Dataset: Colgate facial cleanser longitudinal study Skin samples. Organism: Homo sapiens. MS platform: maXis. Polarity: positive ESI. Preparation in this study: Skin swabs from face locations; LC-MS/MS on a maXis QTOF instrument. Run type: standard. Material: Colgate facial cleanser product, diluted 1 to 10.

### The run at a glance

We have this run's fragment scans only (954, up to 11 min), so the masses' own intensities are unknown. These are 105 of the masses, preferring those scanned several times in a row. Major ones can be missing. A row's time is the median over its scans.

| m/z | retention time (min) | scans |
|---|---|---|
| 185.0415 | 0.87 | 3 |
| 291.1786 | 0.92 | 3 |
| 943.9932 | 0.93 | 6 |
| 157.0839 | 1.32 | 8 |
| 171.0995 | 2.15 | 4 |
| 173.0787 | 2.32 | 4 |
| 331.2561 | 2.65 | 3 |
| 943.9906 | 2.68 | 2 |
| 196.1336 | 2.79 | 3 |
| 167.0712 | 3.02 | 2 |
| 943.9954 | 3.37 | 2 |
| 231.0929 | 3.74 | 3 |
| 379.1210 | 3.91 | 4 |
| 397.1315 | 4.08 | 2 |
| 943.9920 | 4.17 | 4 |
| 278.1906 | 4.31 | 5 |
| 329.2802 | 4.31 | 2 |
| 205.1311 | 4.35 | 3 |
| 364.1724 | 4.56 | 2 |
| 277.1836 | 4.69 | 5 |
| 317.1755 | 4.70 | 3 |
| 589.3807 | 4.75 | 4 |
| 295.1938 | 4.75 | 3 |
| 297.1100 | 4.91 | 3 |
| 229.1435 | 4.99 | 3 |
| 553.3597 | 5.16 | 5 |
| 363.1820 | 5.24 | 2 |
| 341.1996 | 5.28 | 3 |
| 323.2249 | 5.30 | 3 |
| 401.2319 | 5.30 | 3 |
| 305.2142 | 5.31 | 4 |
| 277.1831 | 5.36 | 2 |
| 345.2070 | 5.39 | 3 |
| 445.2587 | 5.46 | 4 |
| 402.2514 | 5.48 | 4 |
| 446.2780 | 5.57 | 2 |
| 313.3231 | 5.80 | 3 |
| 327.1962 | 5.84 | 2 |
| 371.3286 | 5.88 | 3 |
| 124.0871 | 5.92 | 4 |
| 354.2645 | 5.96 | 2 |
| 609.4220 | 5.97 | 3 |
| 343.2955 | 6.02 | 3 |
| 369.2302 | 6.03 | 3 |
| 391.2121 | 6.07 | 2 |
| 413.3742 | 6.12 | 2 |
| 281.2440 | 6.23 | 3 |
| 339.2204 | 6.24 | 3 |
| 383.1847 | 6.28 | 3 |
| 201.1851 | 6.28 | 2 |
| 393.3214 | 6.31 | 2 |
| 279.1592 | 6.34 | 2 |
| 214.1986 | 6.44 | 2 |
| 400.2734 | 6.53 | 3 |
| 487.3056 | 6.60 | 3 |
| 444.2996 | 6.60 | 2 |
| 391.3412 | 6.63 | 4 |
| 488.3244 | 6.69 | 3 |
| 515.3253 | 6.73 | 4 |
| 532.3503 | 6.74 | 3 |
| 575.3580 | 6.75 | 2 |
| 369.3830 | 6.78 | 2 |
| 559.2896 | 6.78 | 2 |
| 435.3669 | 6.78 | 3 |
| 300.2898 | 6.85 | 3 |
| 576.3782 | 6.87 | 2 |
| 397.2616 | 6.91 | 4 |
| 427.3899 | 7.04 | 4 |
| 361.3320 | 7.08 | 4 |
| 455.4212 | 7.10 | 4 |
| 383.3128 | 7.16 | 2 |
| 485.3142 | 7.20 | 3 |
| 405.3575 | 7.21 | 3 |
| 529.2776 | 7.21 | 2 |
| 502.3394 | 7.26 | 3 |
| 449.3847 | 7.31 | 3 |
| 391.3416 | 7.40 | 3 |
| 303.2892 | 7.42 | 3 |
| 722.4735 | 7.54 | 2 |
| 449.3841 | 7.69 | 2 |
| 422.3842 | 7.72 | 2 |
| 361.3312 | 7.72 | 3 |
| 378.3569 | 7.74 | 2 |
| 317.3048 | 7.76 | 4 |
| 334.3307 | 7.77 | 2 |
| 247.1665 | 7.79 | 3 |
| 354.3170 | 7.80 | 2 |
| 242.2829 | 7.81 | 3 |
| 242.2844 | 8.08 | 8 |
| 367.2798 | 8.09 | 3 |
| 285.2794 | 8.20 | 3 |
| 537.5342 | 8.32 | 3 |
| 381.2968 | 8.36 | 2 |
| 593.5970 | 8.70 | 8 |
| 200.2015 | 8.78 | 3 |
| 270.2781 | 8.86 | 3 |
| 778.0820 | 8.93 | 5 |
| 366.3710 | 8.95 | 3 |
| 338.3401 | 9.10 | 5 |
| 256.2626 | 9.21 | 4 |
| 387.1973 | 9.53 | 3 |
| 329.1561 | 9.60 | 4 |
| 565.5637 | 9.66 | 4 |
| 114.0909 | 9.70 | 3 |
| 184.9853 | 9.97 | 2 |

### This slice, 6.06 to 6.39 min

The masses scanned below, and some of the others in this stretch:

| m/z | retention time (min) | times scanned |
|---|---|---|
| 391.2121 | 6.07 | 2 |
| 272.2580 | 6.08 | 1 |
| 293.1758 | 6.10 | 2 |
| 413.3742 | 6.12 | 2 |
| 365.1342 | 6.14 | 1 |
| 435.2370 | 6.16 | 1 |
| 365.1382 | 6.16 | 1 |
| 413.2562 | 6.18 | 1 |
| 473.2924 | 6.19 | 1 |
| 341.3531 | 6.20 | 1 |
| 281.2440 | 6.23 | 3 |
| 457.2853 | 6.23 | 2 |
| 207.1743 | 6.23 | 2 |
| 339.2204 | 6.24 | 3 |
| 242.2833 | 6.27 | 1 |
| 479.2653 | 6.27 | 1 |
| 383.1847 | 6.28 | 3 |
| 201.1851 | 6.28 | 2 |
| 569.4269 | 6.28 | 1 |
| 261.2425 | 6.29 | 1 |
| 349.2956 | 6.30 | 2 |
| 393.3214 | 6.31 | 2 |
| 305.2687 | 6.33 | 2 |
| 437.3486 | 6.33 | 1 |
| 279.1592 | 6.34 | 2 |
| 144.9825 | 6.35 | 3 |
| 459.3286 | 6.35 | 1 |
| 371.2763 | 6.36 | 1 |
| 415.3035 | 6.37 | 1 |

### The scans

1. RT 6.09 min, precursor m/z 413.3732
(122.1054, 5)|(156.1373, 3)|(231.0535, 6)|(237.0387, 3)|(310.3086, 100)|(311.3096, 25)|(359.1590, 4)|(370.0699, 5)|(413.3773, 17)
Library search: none. Formula candidates: C24H49N2O3+ 0.53. Top candidate: [M+H]+ of C24H48N2O3.

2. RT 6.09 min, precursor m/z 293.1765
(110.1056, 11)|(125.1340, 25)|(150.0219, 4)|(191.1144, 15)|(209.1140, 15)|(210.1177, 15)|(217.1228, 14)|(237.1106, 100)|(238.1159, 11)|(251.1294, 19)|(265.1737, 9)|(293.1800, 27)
Ion formula probably C17H25O4+. A better scan would help confirm this. (p = 0.69).
Peaks:
  217.1228 = C14H17O2+ (loss of C3H8O2)
  237.1106 = C13H17O4+ (loss of C4H8)
  251.1294 = C14H19O4+ (loss of C3H6)

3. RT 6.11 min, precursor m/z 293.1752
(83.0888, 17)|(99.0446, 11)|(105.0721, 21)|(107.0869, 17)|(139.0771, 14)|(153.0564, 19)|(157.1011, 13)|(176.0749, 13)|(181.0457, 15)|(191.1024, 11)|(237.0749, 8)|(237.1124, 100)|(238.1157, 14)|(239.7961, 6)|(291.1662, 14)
Ion formula probably C17H25O4+.

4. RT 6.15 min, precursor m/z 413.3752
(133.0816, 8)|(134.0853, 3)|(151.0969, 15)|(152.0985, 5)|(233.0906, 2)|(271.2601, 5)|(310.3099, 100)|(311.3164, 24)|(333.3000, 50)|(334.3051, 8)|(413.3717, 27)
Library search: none. Formula candidates: C24H49N2O3+ 0.21.

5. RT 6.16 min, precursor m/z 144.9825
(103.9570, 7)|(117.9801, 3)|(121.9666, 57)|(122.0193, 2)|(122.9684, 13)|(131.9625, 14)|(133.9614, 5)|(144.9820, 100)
Ion formula probably C5H2N2NaS+. A better scan would help confirm this.

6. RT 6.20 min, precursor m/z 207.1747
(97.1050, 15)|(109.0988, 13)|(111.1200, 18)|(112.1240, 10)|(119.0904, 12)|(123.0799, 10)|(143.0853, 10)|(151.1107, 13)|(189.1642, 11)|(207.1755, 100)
Composition C14H23O+; not identified further.

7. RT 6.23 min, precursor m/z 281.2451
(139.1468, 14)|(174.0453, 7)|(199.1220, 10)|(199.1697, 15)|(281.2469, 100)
Composition C18H33O2+; not identified further. A better scan would help confirm this. (p = 0.90).
Peaks:
  139.1468 = C10H19+
  199.1697 = C12H23O2+ (loss of C6H10)
  281.2469 = C18H33O2+ (precursor)

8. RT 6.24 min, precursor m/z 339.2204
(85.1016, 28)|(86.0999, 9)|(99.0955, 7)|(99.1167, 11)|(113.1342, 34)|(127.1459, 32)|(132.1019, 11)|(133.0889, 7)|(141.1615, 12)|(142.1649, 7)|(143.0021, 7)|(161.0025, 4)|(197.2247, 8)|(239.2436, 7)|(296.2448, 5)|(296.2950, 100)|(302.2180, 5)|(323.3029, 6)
Ion formula probably C16H35O5S+. A better scan would help confirm this. Much of the strong signal is not assigned to this ion.

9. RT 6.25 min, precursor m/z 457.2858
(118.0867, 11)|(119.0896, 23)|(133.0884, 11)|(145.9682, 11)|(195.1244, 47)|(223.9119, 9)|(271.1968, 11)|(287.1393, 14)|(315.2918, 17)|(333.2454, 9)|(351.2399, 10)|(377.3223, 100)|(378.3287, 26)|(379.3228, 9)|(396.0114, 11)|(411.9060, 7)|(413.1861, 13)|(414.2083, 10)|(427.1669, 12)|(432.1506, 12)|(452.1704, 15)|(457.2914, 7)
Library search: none. Formula: undetermined. Mass differences fit HPO3 to 377.3223. By mass alone: 118.0867 C5H12NO2+.

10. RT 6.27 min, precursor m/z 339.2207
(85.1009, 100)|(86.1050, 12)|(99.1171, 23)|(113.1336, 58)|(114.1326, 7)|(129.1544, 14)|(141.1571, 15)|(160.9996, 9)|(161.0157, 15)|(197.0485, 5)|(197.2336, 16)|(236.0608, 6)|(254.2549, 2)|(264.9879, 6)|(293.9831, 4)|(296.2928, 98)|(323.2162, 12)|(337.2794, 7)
Ion formula probably C16H35O5S+. A better scan would help confirm this.

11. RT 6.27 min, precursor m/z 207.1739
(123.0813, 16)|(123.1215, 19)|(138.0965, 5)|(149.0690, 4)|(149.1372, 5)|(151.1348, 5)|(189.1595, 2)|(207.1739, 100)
Likely formula C14H22O ([M+H]+, ion C14H23O+).

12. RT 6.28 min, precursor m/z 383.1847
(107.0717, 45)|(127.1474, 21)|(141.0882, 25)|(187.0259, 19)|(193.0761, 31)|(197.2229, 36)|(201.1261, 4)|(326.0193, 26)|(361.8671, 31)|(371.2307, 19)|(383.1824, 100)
Ion formula probably C21H28NaO5+. A better scan would help confirm this.

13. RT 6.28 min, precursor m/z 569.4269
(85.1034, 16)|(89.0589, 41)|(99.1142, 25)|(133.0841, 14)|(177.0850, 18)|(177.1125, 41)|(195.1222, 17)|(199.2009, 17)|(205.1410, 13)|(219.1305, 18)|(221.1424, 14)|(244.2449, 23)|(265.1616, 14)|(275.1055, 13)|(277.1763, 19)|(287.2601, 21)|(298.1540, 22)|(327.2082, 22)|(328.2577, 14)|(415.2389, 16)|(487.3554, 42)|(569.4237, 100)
Ion formula probably C29H61O10+. Much of the strong signal is not assigned to this ion.

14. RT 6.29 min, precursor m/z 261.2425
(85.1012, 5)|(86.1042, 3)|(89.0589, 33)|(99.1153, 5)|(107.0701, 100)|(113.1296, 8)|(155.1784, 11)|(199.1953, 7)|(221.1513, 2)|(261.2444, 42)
Likely formula C15H32O3 ([M+H]+, ion C15H33O3+). (p = 0.96). Class: Organooxygen compounds.
Ranked candidates for C15H32O3 [M+H]+:
  2-(2-undecoxyethoxy)ethanol, CCCCCCCCCCCOCCOCCO: 33%
  2-(2-undecan-2-yloxyethoxy)ethanol, CCCCCCCCCC(C)OCCOCCO: 4%
  something else: 63%
Peaks:
  85.1012 = C6H13+
  107.0701 = C4H11O3+
  155.1784 = C11H23+
  261.2444 = C15H33O3+ (precursor)

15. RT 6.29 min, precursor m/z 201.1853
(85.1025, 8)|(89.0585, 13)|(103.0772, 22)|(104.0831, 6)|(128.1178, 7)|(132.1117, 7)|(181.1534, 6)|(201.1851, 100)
Composition C12H25O2+; not identified further. A better scan would help confirm this.

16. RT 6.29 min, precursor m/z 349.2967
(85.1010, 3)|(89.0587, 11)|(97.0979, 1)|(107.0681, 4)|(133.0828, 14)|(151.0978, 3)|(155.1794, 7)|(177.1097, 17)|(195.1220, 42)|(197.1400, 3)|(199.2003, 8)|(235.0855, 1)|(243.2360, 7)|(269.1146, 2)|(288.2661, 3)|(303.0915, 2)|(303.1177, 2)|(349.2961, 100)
Likely formula C19H40O5 ([M+H]+, ion C19H41O5+). A better scan would help confirm this. (p = 0.85).
Ranked candidates for C19H40O5 [M+H]+:
  2-[2-[2-(2-undecoxyethoxy)ethoxy]ethoxy]ethanol, CCCCCCCCCCCOCCOCCOCCOCCO: 28%
  2-[2-[2-[2-(3-methyldecoxy)ethoxy]ethoxy]ethoxy]ethanol, CCCCCCCC(C)CCOCCOCCOCCOCCO: 7%
  2-[2-[2-[2-(2-methyldecoxy)ethoxy]ethoxy]ethoxy]ethanol, CCCCCCCCC(C)COCCOCCOCCOCCO: 6%
  2-[2-[2-[2-(7-methyldecoxy)ethoxy]ethoxy]ethoxy]ethanol, CCCC(C)CCCCCCOCCOCCOCCOCCO: 3%
  2-[2-[2-[2-(2-ethylnonoxy)ethoxy]ethoxy]ethoxy]ethanol, CCCCCCCC(CC)COCCOCCOCCOCCO: 3%
  something else: 53%
Peaks:
  85.1010 = C6H13+
  155.1794 = C11H23+
  195.1220 = C8H19O5+
  349.2961 = C19H41O5+ (precursor)

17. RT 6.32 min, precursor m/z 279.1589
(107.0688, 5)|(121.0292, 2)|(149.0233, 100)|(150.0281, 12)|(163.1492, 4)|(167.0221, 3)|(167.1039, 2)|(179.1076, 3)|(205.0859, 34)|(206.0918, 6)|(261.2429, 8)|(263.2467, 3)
Likely formula C16H22O4 ([M+H]+, ion C16H23O4+). (p = 0.98).
Peaks:
  107.0688 = C4H11O3+
  149.0233 = C8H5O3+
  205.0859 = C12H13O3+ (loss of C4H10O)

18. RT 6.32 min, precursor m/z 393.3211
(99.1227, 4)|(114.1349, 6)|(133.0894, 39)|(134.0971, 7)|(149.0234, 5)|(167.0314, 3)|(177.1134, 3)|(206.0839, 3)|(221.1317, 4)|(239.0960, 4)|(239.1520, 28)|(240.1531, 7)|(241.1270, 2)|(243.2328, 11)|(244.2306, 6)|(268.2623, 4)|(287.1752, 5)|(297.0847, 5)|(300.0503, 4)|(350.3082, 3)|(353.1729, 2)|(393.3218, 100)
Ion formula probably C21H45O6+. A better scan would help confirm this.

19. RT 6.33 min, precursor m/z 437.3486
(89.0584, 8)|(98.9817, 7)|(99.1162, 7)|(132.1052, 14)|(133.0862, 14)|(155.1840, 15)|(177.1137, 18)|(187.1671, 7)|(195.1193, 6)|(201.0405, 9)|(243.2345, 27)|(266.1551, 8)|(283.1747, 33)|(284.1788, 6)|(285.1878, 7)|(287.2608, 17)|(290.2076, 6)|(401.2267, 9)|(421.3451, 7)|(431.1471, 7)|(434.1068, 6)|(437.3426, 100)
Ion formula probably C23H49O7+.

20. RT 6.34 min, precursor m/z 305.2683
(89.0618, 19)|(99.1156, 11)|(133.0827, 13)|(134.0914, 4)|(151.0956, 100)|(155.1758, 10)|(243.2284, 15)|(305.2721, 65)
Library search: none. Formula candidates: C17H37O4+ 0.42. By mass alone: 99.1156 C7H15+.

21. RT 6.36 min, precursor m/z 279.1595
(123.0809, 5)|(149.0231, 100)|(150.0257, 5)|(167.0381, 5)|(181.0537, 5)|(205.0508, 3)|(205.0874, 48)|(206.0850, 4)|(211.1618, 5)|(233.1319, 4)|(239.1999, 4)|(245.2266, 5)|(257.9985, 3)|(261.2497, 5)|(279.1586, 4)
Neutral formula C16H22O4 ([M+H]+); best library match Dibutyl phthalate, SMILES CCCCOC(=O)c1ccccc1C(=O)OCCCC. The isomer Diisobutyl phthalate (CC(C)COC(=O)c1ccccc1C(=O)OCC(C)C) fits about as well.
Peaks:
  149.0231 = C8H5O3+
  279.1586 = C16H23O4+ (precursor)

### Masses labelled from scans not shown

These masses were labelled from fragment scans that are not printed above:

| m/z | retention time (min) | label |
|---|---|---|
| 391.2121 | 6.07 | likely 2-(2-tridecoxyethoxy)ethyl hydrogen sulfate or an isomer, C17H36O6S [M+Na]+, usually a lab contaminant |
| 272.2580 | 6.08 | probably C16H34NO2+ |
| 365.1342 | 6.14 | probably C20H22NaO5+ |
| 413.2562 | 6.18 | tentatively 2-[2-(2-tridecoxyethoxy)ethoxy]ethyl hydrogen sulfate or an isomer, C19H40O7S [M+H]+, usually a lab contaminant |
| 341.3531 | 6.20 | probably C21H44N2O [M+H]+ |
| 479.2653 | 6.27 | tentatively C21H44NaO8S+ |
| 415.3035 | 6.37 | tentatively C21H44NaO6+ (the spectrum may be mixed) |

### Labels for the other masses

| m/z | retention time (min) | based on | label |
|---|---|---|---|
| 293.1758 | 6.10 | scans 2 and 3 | tentatively C17H25O4+ |
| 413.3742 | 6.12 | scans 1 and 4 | unassigned |
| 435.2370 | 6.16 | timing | probably [M+Na]+ of the molecule that gives 413.2562 (C19H40O7S), usually a lab contaminant |
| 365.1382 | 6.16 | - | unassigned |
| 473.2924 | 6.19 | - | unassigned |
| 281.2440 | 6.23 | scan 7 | probably C18H33O2+ |
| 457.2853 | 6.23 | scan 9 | unassigned |
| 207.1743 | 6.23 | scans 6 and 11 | probably C14H22O [M+H]+ |
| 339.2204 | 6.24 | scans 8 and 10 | tentatively C16H35O5S+ (the spectrum may be mixed) |
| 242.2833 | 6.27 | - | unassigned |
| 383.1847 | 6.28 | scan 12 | tentatively C21H28NaO5+ |
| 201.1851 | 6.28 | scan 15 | probably C12H25O2+ |
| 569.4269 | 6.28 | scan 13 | tentatively C29H61O10+ (the spectrum may be mixed) |
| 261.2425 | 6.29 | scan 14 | probably C15H32O3 [M+H]+, in a PEG-type series, so probably a contaminant |
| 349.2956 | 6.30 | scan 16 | probably C19H40O5 [M+H]+, in a PEG-type series, so probably a contaminant |
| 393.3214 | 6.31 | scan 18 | tentatively C21H45O6+, in a PEG-type series, so probably a contaminant |
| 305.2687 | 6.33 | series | likely a PEG-type polymer or detergent, one of a series 44.026 Da apart in neutral mass |
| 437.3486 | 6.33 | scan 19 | tentatively C23H49O7+, in a PEG-type series, so probably a contaminant |
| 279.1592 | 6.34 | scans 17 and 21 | putatively Dibutyl phthalate or an isomer, C16H22O4 [M+H]+, usually a lab contaminant |
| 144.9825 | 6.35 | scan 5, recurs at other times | tentatively C5H2N2NaS+ (perhaps background, or a peak's tail) |
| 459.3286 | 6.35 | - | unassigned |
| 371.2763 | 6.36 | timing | probably [M+Na]+ of the molecule that gives 349.2956 (C19H40O5), in a PEG-type series, so probably a contaminant |

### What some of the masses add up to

- At 6.18 min, 2 masses probably come from one molecule, tentatively 2-[2-(2-tridecoxyethoxy)ethoxy]ethyl hydrogen sulfate or an isomer (C19H40O7S), usually a lab contaminant: 413.2562 [M+H]+ and 435.2370 [M+Na]+.
- At 6.30 min, 2 masses probably come from one molecule, C19H40O5, in a PEG-type series, so probably a contaminant: 349.2956 [M+H]+ and 371.2763 [M+Na]+.